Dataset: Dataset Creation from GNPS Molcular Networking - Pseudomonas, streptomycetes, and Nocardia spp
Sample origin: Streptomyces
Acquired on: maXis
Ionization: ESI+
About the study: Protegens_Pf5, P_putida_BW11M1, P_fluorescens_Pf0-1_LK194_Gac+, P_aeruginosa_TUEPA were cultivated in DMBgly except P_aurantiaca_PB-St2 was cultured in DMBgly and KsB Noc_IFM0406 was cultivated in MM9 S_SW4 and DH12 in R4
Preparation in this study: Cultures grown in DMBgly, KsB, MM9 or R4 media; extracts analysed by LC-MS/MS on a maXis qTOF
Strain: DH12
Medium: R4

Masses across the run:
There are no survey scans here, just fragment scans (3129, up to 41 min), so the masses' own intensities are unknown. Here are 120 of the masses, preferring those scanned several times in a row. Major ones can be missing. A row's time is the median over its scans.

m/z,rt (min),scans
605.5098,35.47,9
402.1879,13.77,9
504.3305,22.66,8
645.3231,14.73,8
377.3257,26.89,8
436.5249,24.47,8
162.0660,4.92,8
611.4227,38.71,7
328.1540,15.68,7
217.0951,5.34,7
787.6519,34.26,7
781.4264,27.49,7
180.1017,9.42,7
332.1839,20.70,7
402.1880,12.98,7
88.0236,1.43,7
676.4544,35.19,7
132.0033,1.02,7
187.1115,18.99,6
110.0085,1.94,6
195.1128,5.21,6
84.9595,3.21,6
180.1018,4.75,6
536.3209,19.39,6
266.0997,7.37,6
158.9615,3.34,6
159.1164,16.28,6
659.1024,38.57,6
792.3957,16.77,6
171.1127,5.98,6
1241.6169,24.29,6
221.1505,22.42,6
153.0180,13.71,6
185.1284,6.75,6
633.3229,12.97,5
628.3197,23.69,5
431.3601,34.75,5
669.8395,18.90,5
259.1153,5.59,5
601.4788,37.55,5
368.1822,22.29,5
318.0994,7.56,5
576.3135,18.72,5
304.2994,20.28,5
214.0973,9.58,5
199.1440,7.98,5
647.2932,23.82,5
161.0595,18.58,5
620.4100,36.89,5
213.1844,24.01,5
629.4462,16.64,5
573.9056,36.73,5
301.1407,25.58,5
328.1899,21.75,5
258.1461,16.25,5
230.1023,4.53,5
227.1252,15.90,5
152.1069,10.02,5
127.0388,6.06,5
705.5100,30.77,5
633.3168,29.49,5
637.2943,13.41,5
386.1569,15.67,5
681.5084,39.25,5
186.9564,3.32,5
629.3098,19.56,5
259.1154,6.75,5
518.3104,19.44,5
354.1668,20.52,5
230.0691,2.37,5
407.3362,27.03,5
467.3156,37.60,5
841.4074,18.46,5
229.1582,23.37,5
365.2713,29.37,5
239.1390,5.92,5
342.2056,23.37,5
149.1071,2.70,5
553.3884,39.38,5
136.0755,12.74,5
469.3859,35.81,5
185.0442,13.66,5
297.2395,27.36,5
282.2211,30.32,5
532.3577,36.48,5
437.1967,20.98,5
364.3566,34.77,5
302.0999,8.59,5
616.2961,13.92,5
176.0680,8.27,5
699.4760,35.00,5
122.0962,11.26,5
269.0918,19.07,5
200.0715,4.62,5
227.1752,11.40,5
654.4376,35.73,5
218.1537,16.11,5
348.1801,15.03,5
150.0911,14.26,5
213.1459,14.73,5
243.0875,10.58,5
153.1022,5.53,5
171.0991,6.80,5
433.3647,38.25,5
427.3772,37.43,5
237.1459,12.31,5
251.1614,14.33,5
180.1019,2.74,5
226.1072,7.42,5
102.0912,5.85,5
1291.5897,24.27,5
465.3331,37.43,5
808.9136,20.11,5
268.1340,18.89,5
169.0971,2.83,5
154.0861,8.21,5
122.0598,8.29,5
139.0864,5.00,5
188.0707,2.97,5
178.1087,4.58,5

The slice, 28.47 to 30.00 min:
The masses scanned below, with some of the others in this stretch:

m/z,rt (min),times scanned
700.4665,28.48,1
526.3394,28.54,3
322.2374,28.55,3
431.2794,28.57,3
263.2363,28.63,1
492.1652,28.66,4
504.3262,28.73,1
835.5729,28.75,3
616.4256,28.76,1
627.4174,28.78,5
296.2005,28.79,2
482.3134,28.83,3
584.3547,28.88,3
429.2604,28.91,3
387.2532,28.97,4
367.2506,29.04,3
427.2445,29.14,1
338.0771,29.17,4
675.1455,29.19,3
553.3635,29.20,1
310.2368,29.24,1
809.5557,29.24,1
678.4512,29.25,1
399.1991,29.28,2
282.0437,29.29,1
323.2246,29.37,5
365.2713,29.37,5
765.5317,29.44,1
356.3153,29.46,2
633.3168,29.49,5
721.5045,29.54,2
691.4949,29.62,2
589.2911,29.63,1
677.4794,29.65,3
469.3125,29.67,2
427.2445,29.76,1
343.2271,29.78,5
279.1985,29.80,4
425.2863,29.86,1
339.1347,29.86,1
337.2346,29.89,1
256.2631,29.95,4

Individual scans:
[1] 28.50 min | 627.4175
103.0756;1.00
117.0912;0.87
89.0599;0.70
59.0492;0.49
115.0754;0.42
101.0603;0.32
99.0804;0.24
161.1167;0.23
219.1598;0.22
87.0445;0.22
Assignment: By mass alone: 117.0912 C6H13O2+, 115.0754 C6H11O2+, 103.0756 C5H11O2+, 101.0603 C5H9O2+, 99.0804 C6H11O+, 89.0599 C4H9O2+, 87.0445 C4H7O2+, 59.0492 C3H7O+. Often a marker: 89.0599 (polyethylene glycol unit); isomers are possible. No formula scored well. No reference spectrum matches.

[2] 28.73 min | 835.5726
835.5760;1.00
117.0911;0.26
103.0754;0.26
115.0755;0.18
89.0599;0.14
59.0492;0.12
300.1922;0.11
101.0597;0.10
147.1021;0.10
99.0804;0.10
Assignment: By mass alone: 147.1021 C7H15O3+, 117.0911 C6H13O2+, 115.0755 C6H11O2+, 103.0754 C5H11O2+, 101.0597 C5H9O2+, 99.0804 C6H11O+, 89.0599 C4H9O2+, 59.0492 C3H7O+. Often a marker: 89.0599 (polyethylene glycol unit); isomers are possible. No formula scored well. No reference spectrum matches.

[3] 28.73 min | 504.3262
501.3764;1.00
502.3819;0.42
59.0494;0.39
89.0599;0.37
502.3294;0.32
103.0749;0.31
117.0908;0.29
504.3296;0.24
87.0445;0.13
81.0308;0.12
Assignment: By mass alone: 89.0599 C4H9O2+, 87.0445 C4H7O2+, 59.0494 C3H7O+. Often a marker: 89.0599 (polyethylene glycol unit); isomers are possible. No formula scored well. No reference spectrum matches.

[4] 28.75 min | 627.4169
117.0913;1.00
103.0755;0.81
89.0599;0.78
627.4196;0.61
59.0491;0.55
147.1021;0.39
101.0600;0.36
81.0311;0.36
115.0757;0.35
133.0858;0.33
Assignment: By mass alone: 147.1021 C7H15O3+, 117.0913 C6H13O2+, 115.0757 C6H11O2+, 103.0755 C5H11O2+, 101.0600 C5H9O2+, 89.0599 C4H9O2+, 59.0491 C3H7O+. Often a marker: 89.0599 (polyethylene glycol unit); isomers are possible. No formula scored well. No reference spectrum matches.

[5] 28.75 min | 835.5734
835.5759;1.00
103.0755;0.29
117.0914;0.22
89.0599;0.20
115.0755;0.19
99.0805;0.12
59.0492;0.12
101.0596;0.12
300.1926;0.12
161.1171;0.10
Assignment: By mass alone: 117.0914 C6H13O2+, 115.0755 C6H11O2+, 103.0755 C5H11O2+, 99.0805 C6H11O+, 89.0599 C4H9O2+, 59.0492 C3H7O+. Often a marker: 89.0599 (polyethylene glycol unit); isomers are possible. No formula scored well. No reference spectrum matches.

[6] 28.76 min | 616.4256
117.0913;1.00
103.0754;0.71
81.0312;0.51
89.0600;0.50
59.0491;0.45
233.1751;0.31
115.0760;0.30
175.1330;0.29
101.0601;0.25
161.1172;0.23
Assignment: Tentative composition C29H62NO12+. The call may need more than this one scan.
Peak formulas, by exact mass: 59.0491: C3H7O+ | 89.0600: C4H9O2+ | 101.0601: C5H9O2+ | 103.0754: C5H11O2+ | 115.0760: C6H11O2+ | 117.0913: C6H13O2+ | 161.1172: C8H17O3+ | 175.1330: C9H19O3+ | 233.1751: C12H25O4+

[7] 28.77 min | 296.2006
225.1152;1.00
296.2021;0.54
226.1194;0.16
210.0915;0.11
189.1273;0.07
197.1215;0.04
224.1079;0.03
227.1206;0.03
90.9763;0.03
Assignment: The ion is C20H26NO+.
Peak formulas, by exact mass: 189.1273: C13H17O+ | 210.0915: C14H12NO+ (loss of C6H14) | 225.1152: C15H15NO+• | 296.2021: C20H26NO+ precursor

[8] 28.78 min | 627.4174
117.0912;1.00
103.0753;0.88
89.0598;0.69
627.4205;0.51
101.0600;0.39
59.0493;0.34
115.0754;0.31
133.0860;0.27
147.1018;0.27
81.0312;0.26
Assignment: By mass alone: 147.1018 C7H15O3+, 133.0860 C6H13O3+, 117.0912 C6H13O2+, 115.0754 C6H11O2+, 103.0753 C5H11O2+, 101.0600 C5H9O2+, 89.0598 C4H9O2+, 59.0493 C3H7O+. Often a marker: 133.0860 (polyethylene glycol unit), 89.0598 (polyethylene glycol unit); isomers are possible. No formula scored well. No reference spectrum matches.

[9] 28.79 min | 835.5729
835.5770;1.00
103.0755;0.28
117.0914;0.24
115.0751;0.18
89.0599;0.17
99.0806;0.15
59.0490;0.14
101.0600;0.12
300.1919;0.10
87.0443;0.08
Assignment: By mass alone: 117.0914 C6H13O2+, 103.0755 C5H11O2+, 101.0600 C5H9O2+, 99.0806 C6H11O+, 89.0599 C4H9O2+, 87.0443 C4H7O2+, 59.0490 C3H7O+. Often a marker: 89.0599 (polyethylene glycol unit); isomers are possible. No formula scored well. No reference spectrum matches.

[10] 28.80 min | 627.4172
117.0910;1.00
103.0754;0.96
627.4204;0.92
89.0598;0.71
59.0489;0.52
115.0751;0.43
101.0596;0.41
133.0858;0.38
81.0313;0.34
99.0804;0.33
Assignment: By mass alone: 117.0910 C6H13O2+, 103.0754 C5H11O2+, 101.0596 C5H9O2+, 99.0804 C6H11O+, 89.0598 C4H9O2+, 59.0489 C3H7O+. Often a marker: 89.0598 (polyethylene glycol unit); isomers are possible. No formula scored well. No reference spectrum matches.

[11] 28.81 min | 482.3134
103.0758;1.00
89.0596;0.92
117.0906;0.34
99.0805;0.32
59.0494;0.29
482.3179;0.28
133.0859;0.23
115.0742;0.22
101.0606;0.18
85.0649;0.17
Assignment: By mass alone: 133.0859 C6H13O3+, 103.0758 C5H11O2+, 101.0606 C5H9O2+, 99.0805 C6H11O+, 89.0596 C4H9O2+, 85.0649 C5H9O+, 59.0494 C3H7O+. Often a marker: 133.0859 (polyethylene glycol unit), 89.0596 (polyethylene glycol unit); isomers are possible. No formula scored well. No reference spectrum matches.

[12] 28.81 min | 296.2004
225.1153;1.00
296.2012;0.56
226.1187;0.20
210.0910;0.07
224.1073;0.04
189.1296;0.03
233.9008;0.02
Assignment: Tentative formulas, best first: C20H26NO+, score 0.90. The first would be C20H25NO as [M+H]+. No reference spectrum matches.

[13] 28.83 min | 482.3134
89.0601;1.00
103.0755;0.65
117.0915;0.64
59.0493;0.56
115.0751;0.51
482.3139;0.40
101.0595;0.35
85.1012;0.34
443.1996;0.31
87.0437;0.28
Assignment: By mass alone: 117.0915 C6H13O2+, 103.0755 C5H11O2+, 89.0601 C4H9O2+, 87.0437 C4H7O2+, 85.1012 C6H13+, 59.0493 C3H7O+. Often a marker: 89.0601 (polyethylene glycol unit); isomers are possible. Tentative formulas, best first: C23H48NO7S+, score 0.18. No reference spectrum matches.

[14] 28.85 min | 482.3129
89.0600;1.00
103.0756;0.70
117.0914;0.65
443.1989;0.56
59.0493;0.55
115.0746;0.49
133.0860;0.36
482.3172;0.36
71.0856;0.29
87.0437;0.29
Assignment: By mass alone: 133.0860 C6H13O3+, 117.0914 C6H13O2+, 103.0756 C5H11O2+, 89.0600 C4H9O2+, 87.0437 C4H7O2+, 71.0856 C5H11+, 59.0493 C3H7O+. Often a marker: 133.0860 (polyethylene glycol unit), 89.0600 (polyethylene glycol unit); isomers are possible. No formula scored well. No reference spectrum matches.

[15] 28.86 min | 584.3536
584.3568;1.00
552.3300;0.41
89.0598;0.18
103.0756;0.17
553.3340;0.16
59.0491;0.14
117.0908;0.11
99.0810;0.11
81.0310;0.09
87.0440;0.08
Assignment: Losses from the precursor: CH4O to 552.3300. By mass alone: 103.0756 C5H11O2+, 99.0810 C6H11O+, 89.0598 C4H9O2+, 87.0440 C4H7O2+, 59.0491 C3H7O+. Often a marker: 89.0598 (polyethylene glycol unit); isomers are possible. Tentative formulas, best first: C29H50N3O9+, score 0.39. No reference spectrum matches.

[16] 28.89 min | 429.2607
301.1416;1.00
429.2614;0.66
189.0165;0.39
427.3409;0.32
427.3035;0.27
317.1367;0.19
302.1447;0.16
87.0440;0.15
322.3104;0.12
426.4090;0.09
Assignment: The ion is C24H38NaO5+.
Peak formulas, by exact mass: 87.0440: C4H7O2+ | 189.0165: C8H6NaO4+ | 301.1416: C16H22NaO4+ | 317.1367: C16H22NaO5+ | 429.2614: C24H38NaO5+ precursor

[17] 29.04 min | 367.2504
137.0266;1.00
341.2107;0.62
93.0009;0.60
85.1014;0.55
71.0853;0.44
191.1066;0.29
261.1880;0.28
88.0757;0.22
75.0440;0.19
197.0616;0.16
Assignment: Tentative composition C18H39O5S+. This scan alone may not settle the call.
Peak formulas, by exact mass: 71.0853: C5H11+ | 75.0440: C3H7O2+ | 85.1014: C6H13+ | 93.0009: C2H5O2S+ | 137.0266: C4H9O3S+ | 261.1880: C14H29O2S+
Candidates for C18H38O5S [M+H]+, with the chance of each: 2-hexadecoxyethyl hydrogen sulfate, CCCCCCCCCCCCCCCCOCCOS(=O)(=O)O (0.14) | {[(12S)-12-hydroxyoctadecyl]oxy}sulfonic acid, CCCCCCC(O)CCCCCCCCCCCOS(=O)(=O)O (0.06) | 4-(2-dodecoxyethoxy)butane-1-sulfonic acid, CCCCCCCCCCCCOCCOCCCCS(=O)(=O)O (0.05) | none of these (0.75)

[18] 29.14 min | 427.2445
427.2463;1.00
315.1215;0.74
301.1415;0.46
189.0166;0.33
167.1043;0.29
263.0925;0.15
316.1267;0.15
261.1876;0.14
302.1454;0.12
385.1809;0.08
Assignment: Ion C24H36NaO5+, likely [M+Na]+ of C24H36O5; structure open. Class: Benzene and substituted derivatives.
Peak formulas, by exact mass: 167.1043: C8H16NaO2+ | 189.0166: C8H6NaO4+ | 263.0925: C14H15O5+ | 301.1415: C16H22NaO4+ | 315.1215: C16H20NaO5+ | 427.2463: C24H36NaO5+ precursor
Candidates for C24H36O5 [M+Na]+, with the chance of each: CCCCC(CC)COC(=O)c1ccccc1C(=O)OCC(CC)CCC(C)=O (in silico) (0.08) | 2-O-octanoyl 1-O-octyl benzene-1,2-dicarboxylate, CCCCCCCCOC(=O)c1ccccc1C(=O)OC(=O)CCCCCCC (0.05) | none of these (0.87)

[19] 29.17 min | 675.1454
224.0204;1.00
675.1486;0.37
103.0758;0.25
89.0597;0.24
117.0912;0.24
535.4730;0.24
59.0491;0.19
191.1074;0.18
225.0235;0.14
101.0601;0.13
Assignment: By mass alone: 117.0912 C6H13O2+, 103.0758 C5H11O2+, 101.0601 C5H9O2+, 89.0597 C4H9O2+, 59.0491 C3H7O+. Often a marker: 89.0597 (polyethylene glycol unit); isomers are possible. No formula scored well. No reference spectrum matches.

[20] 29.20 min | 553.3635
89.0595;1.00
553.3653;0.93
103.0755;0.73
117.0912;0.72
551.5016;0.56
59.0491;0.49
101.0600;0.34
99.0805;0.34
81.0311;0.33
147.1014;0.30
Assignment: By mass alone: 117.0912 C6H13O2+, 103.0755 C5H11O2+, 101.0600 C5H9O2+, 99.0805 C6H11O+, 89.0595 C4H9O2+, 59.0491 C3H7O+. Often a marker: 89.0595 (polyethylene glycol unit); isomers are possible. No formula scored well. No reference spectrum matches.

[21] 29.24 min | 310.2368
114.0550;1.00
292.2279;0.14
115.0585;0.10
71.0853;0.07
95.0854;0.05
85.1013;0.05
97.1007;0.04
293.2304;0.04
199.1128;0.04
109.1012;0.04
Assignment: Ion C18H32NO3+, likely [M+H]+ of C18H31NO3; structure open.
Peak formulas, by exact mass: 71.0853: C5H11+ | 85.1013: C6H13+ | 95.0854: C7H11+ | 114.0550: C5H8NO2+ | 292.2279: C18H30NO2+ (loss of H2O)
Candidates for C18H31NO3 [M+H]+, with the chance of each: CC(C)CCCCCCCCCC(O)=C1C(=O)CN(C)C1=O (in silico) (0.08) | CCCCCCCCCCCCC(O)=C1C(=O)CN(C)C1=O (in silico) (0.06) | CCCCCCCCC(C)CCC(O)=C1C(=O)CN(C)C1=O (0.05) | CCC(C)CCCCCCCCC(O)=C1C(=O)CN(C)C1=O (in silico) (0.05) | none of these (0.76)

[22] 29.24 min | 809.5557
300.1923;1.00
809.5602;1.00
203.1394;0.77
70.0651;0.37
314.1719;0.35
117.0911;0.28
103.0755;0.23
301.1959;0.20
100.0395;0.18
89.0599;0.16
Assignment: By mass alone: 117.0911 C6H13O2+, 103.0755 C5H11O2+, 100.0395 C4H6NO2+, 89.0599 C4H9O2+, 70.0651 C4H8N+. Often a marker: 89.0599 (polyethylene glycol unit), 70.0651 (proline immonium); isomers are possible. No formula scored well. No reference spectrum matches.

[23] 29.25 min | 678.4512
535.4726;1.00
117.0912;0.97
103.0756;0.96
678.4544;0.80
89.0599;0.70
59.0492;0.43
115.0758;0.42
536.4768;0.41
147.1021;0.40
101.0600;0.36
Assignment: By mass alone: 147.1021 C7H15O3+, 117.0912 C6H13O2+, 115.0758 C6H11O2+, 103.0756 C5H11O2+, 101.0600 C5H9O2+, 89.0599 C4H9O2+, 59.0492 C3H7O+. Often a marker: 89.0599 (polyethylene glycol unit); isomers are possible. No formula scored well. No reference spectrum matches.

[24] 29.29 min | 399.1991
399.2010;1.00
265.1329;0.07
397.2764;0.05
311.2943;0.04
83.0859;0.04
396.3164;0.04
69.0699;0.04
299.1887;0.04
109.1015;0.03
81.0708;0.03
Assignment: By mass alone: 109.1015 C8H13+, 83.0859 C6H11+, 69.0699 C5H9+. No formula scored well. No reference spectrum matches.

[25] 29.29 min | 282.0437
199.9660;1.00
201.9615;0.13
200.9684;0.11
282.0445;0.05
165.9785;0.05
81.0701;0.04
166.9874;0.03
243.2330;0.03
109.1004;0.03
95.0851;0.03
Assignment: Ion C13H16NS3+, likely [M+H]+ of C13H15NS3; structure open.
Peak formulas, by exact mass: 165.9785: C7H4NS2+ | 199.9660: C7H6NS3+ (loss of C6H10) | 282.0445: C13H16NS3+ precursor
Candidates for C13H15NS3 [M+H]+, with the chance of each: 2-(4-methylpent-3-en-2-yldisulfanyl)-1,3-benzothiazole, CC(C)=CC(C)SSc1nc2ccccc2s1 (0.16) | 2-(cyclohexyldisulfanyl)-1,3-benzothiazole, c1ccc2sc(SSC3CCCCC3)nc2c1 (0.15) | none of these (0.69)

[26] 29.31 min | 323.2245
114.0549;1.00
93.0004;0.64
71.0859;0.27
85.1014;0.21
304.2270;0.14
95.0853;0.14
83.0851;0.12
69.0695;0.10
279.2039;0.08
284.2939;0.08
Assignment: Ion C16H35O4S+, likely [M+H]+ of C16H34O4S; structure open. This scan alone may not settle the call.
Peak formulas, by exact mass: 69.0695: C5H9+ | 71.0859: C5H11+ | 83.0851: C6H11+ | 85.1014: C6H13+ | 93.0004: C2H5O2S+ | 95.0853: C7H11+
Candidates for C16H34O4S [M+H]+, with the chance of each: 2-(2-dodecylsulfonylethoxy)ethanol, CCCCCCCCCCCCS(=O)(=O)CCOCCO (0.41) | none of these (0.59)

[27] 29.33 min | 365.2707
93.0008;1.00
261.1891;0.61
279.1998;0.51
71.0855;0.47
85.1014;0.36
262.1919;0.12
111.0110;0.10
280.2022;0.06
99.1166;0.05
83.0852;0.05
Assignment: Ion C19H41O4S+, likely [M+H]+ of C19H40O4S; structure open.
Peak formulas, by exact mass: 71.0855: C5H11+ | 83.0852: C6H11+ | 85.1014: C6H13+ | 93.0008: C2H5O2S+ | 99.1166: C7H15+ | 111.0110: C2H7O3S+ | 261.1891: C14H29O2S+ | 279.1998: C14H31O3S+ (loss of C5H10O)

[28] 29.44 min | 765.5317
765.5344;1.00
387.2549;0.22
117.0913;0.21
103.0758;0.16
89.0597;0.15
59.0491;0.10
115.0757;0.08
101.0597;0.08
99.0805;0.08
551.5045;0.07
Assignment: By mass alone: 117.0913 C6H13O2+, 115.0757 C6H11O2+, 103.0758 C5H11O2+, 101.0597 C5H9O2+, 99.0805 C6H11O+, 89.0597 C4H9O2+, 59.0491 C3H7O+. Often a marker: 89.0597 (polyethylene glycol unit); isomers are possible. No formula scored well. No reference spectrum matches.

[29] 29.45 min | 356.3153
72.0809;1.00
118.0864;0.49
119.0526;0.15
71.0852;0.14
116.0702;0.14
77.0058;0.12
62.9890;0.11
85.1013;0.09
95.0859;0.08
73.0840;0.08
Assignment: Ion C21H42NO3+, likely [M+H]+ of C21H41NO3; structure open.
Peak formulas, by exact mass: 71.0852: C5H11+ | 72.0809: C4H10N+ | 85.1013: C6H13+ | 95.0859: C7H11+ | 116.0702: C5H10NO2+ | 118.0864: C5H12NO2+

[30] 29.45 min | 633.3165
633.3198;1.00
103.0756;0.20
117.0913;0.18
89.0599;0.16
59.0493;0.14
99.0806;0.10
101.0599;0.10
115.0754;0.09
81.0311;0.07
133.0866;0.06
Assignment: By mass alone: 133.0866 C6H13O3+, 117.0913 C6H13O2+, 115.0754 C6H11O2+, 103.0756 C5H11O2+, 101.0599 C5H9O2+, 99.0806 C6H11O+, 89.0599 C4H9O2+, 59.0493 C3H7O+. Often a marker: 133.0866 (polyethylene glycol unit), 89.0599 (polyethylene glycol unit); isomers are possible. No formula scored well. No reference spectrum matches.

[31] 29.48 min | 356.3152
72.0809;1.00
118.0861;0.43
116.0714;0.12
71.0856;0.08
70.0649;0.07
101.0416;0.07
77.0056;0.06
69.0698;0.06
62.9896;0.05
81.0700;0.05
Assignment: Ion C21H42NO3+, likely [M+H]+ of C21H41NO3; structure open.
Peak formulas, by exact mass: 69.0698: C5H9+ | 70.0649: C4H8N+ | 71.0856: C5H11+ | 72.0809: C4H10N+ | 81.0700: C6H9+ | 116.0714: C5H10NO2+ | 118.0861: C5H12NO2+

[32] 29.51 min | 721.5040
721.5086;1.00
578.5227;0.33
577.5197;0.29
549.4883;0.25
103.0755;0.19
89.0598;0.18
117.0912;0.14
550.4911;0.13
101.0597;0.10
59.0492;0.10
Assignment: By mass alone: 117.0912 C6H13O2+, 103.0755 C5H11O2+, 101.0597 C5H9O2+, 89.0598 C4H9O2+, 59.0492 C3H7O+. Often a marker: 89.0598 (polyethylene glycol unit); isomers are possible. No formula scored well. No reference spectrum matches.

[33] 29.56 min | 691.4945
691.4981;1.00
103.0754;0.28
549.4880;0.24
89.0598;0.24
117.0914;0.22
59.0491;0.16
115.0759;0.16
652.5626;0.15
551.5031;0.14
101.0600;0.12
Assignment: By mass alone: 117.0914 C6H13O2+, 115.0759 C6H11O2+, 103.0754 C5H11O2+, 101.0600 C5H9O2+, 89.0598 C4H9O2+, 59.0491 C3H7O+. Often a marker: 89.0598 (polyethylene glycol unit); isomers are possible. No formula scored well. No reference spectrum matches.

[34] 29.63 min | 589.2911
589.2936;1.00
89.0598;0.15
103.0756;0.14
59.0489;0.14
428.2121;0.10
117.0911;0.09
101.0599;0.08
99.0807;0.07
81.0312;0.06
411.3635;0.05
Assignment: By mass alone: 117.0911 C6H13O2+, 103.0756 C5H11O2+, 101.0599 C5H9O2+, 99.0807 C6H11O+, 89.0598 C4H9O2+, 59.0489 C3H7O+. Often a marker: 89.0598 (polyethylene glycol unit); isomers are possible. No formula scored well. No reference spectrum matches.

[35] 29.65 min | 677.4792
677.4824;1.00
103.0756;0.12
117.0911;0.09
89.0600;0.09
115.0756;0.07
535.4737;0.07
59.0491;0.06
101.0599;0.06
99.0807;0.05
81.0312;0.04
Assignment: By mass alone: 117.0911 C6H13O2+, 115.0756 C6H11O2+, 103.0756 C5H11O2+, 101.0599 C5H9O2+, 99.0807 C6H11O+, 89.0600 C4H9O2+, 59.0491 C3H7O+. Often a marker: 89.0600 (polyethylene glycol unit); isomers are possible. No formula scored well. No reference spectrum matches.

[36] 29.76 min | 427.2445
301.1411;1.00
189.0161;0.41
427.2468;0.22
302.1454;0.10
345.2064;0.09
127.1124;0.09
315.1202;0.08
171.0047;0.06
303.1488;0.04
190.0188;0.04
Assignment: Ion C24H36NaO5+, likely [M+Na]+ of C24H36O5; structure open.
Peak formulas, by exact mass: 127.1124: C8H15O+ | 189.0161: C8H6NaO4+ | 301.1411: C16H22NaO4+ | 315.1202: C16H20NaO5+ | 345.2064: C21H29O4+ (loss of C3H7NaO) | 427.2468: C24H36NaO5+ precursor
Candidates for C24H36O5 [M+Na]+, with the chance of each: 2-O-octanoyl 1-O-octyl benzene-1,2-dicarboxylate, CCCCCCCCOC(=O)c1ccccc1C(=O)OC(=O)CCCCCCC (0.11) | CCCCC(CC)COC(=O)c1ccccc1C(=O)OCC(CC)CCC(C)=O (in silico) (0.06) | none of these (0.83)

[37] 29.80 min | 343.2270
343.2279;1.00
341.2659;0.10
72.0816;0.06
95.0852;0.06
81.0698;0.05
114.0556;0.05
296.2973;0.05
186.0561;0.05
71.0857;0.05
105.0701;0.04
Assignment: By mass alone: 114.0556 C5H8NO2+, 105.0701 C8H9+, 95.0852 C7H11+, 81.0698 C6H9+, 71.0857 C5H11+. No formula scored well. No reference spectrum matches.

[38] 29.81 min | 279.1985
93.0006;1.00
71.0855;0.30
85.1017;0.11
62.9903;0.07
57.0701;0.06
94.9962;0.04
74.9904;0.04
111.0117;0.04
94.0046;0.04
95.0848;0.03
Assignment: Ion C14H31O3S+, likely [M+H]+ of C14H30O3S; structure open.
Peak formulas, by exact mass: 57.0701: C4H9+ | 62.9903: CH3OS+ | 71.0855: C5H11+ | 74.9904: C2H3OS+ | 85.1017: C6H13+ | 93.0006: C2H5O2S+ | 111.0117: C2H7O3S+
Candidates for C14H30O3S [M+H]+, with the chance of each: 2-dodecylsulfonylethanol, CCCCCCCCCCCCS(=O)(=O)CCO (0.06) | CCCCCCCCCCCCOS(=O)CCO (in silico) (0.04) | none of these (0.90)

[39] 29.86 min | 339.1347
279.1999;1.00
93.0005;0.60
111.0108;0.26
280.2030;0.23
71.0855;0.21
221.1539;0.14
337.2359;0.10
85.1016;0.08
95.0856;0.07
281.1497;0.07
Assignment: By mass alone: 95.0856 C7H11+, 85.1016 C6H13+, 71.0855 C5H11+. No formula scored well. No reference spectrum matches.

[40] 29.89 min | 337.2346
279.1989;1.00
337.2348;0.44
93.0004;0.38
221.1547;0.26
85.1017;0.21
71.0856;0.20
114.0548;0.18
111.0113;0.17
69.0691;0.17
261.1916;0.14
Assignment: The ion is C18H34NaO4+. This scan alone may not settle the call. Much of the strong signal is not assigned to this ion.

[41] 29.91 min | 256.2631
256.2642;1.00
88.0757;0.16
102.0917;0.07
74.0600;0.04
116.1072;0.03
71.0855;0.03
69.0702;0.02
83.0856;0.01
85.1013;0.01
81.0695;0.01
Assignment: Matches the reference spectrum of Palmitamide. Formula C16H33NO, ion [M+H]+, structure CCCCCCCCCCCCCCCC(N)=O. Branching and double-bond position are not determined by this spectrum.
Peak formulas, by exact mass: 69.0702: C5H9+ | 71.0855: C5H11+ | 74.0600: C3H8NO+ | 81.0695: C6H9+ | 83.0856: C6H11+ | 85.1013: C6H13+ | 88.0757: C4H10NO+ | 102.0917: C5H12NO+ | 116.1072: C6H14NO+ | 256.2642: C16H34NO+ precursor

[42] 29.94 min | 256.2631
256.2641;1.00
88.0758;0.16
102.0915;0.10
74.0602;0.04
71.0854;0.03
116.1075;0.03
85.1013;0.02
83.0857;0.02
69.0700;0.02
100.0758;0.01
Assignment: Level 2: Palmitamide | C16H33NO | [M+H]+ | CCCCCCCCCCCCCCCC(N)=O In shorthand, FA 16:0 amide. The spectrum does not place double bonds or branches.
Peak formulas, by exact mass: 69.0700: C5H9+ | 71.0854: C5H11+ | 74.0602: C3H8NO+ | 83.0857: C6H11+ | 85.1013: C6H13+ | 88.0758: C4H10NO+ | 100.0758: C5H10NO+ | 102.0915: C5H12NO+ | 116.1075: C6H14NO+ | 256.2641: C16H34NO+ precursor

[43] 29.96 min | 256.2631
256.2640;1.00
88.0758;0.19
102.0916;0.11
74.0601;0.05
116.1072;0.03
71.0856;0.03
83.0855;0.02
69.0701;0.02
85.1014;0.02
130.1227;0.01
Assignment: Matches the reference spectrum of Palmitamide. Formula C16H33NO, ion [M+H]+, structure CCCCCCCCCCCCCCCC(N)=O. Branching and double-bond position are not determined by this spectrum.
Peak formulas, by exact mass: 69.0701: C5H9+ | 71.0856: C5H11+ | 74.0601: C3H8NO+ | 83.0855: C6H11+ | 85.1014: C6H13+ | 88.0758: C4H10NO+ | 102.0916: C5H12NO+ | 116.1072: C6H14NO+ | 130.1227: C7H16NO+ | 256.2640: C16H34NO+ precursor

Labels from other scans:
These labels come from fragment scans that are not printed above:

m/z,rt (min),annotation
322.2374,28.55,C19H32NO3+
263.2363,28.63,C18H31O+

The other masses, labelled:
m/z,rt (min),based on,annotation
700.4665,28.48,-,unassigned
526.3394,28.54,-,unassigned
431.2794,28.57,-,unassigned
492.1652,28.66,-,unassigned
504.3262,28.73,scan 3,unassigned
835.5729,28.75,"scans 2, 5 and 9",unassigned
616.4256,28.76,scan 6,tentatively C29H62NO12+
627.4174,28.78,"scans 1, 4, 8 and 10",unassigned
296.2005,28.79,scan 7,C20H26NO+
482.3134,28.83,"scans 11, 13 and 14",unassigned
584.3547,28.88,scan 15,unassigned
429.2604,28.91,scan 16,C24H38NaO5+
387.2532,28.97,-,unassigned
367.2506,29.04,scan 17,tentatively C18H39O5S+
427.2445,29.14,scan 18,probably C24H36O5 [M+Na]+
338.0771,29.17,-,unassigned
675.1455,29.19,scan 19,unassigned
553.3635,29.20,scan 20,unassigned
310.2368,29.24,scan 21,probably C18H31NO3 [M+H]+
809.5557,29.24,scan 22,unassigned
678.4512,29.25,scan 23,unassigned
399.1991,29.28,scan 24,unassigned
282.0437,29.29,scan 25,probably C13H15NS3 [M+H]+
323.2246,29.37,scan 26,probably C16H34O4S [M+H]+
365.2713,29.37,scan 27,probably C19H40O4S [M+H]+
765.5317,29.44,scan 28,unassigned
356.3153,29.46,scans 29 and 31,probably C21H41NO3 [M+H]+
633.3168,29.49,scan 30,unassigned
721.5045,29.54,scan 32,unassigned
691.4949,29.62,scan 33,unassigned
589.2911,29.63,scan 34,unassigned
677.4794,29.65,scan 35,unassigned
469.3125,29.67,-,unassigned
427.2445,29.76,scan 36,probably C24H36O5 [M+Na]+
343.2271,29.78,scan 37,unassigned
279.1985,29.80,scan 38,probably C14H30O3S [M+H]+
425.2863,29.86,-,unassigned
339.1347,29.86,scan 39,unassigned
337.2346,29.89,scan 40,probably C18H34NaO4+ (the spectrum may be mixed)
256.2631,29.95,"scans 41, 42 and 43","putatively Palmitamide or an isomer, C16H33NO [M+H]+, usually a lab contaminant"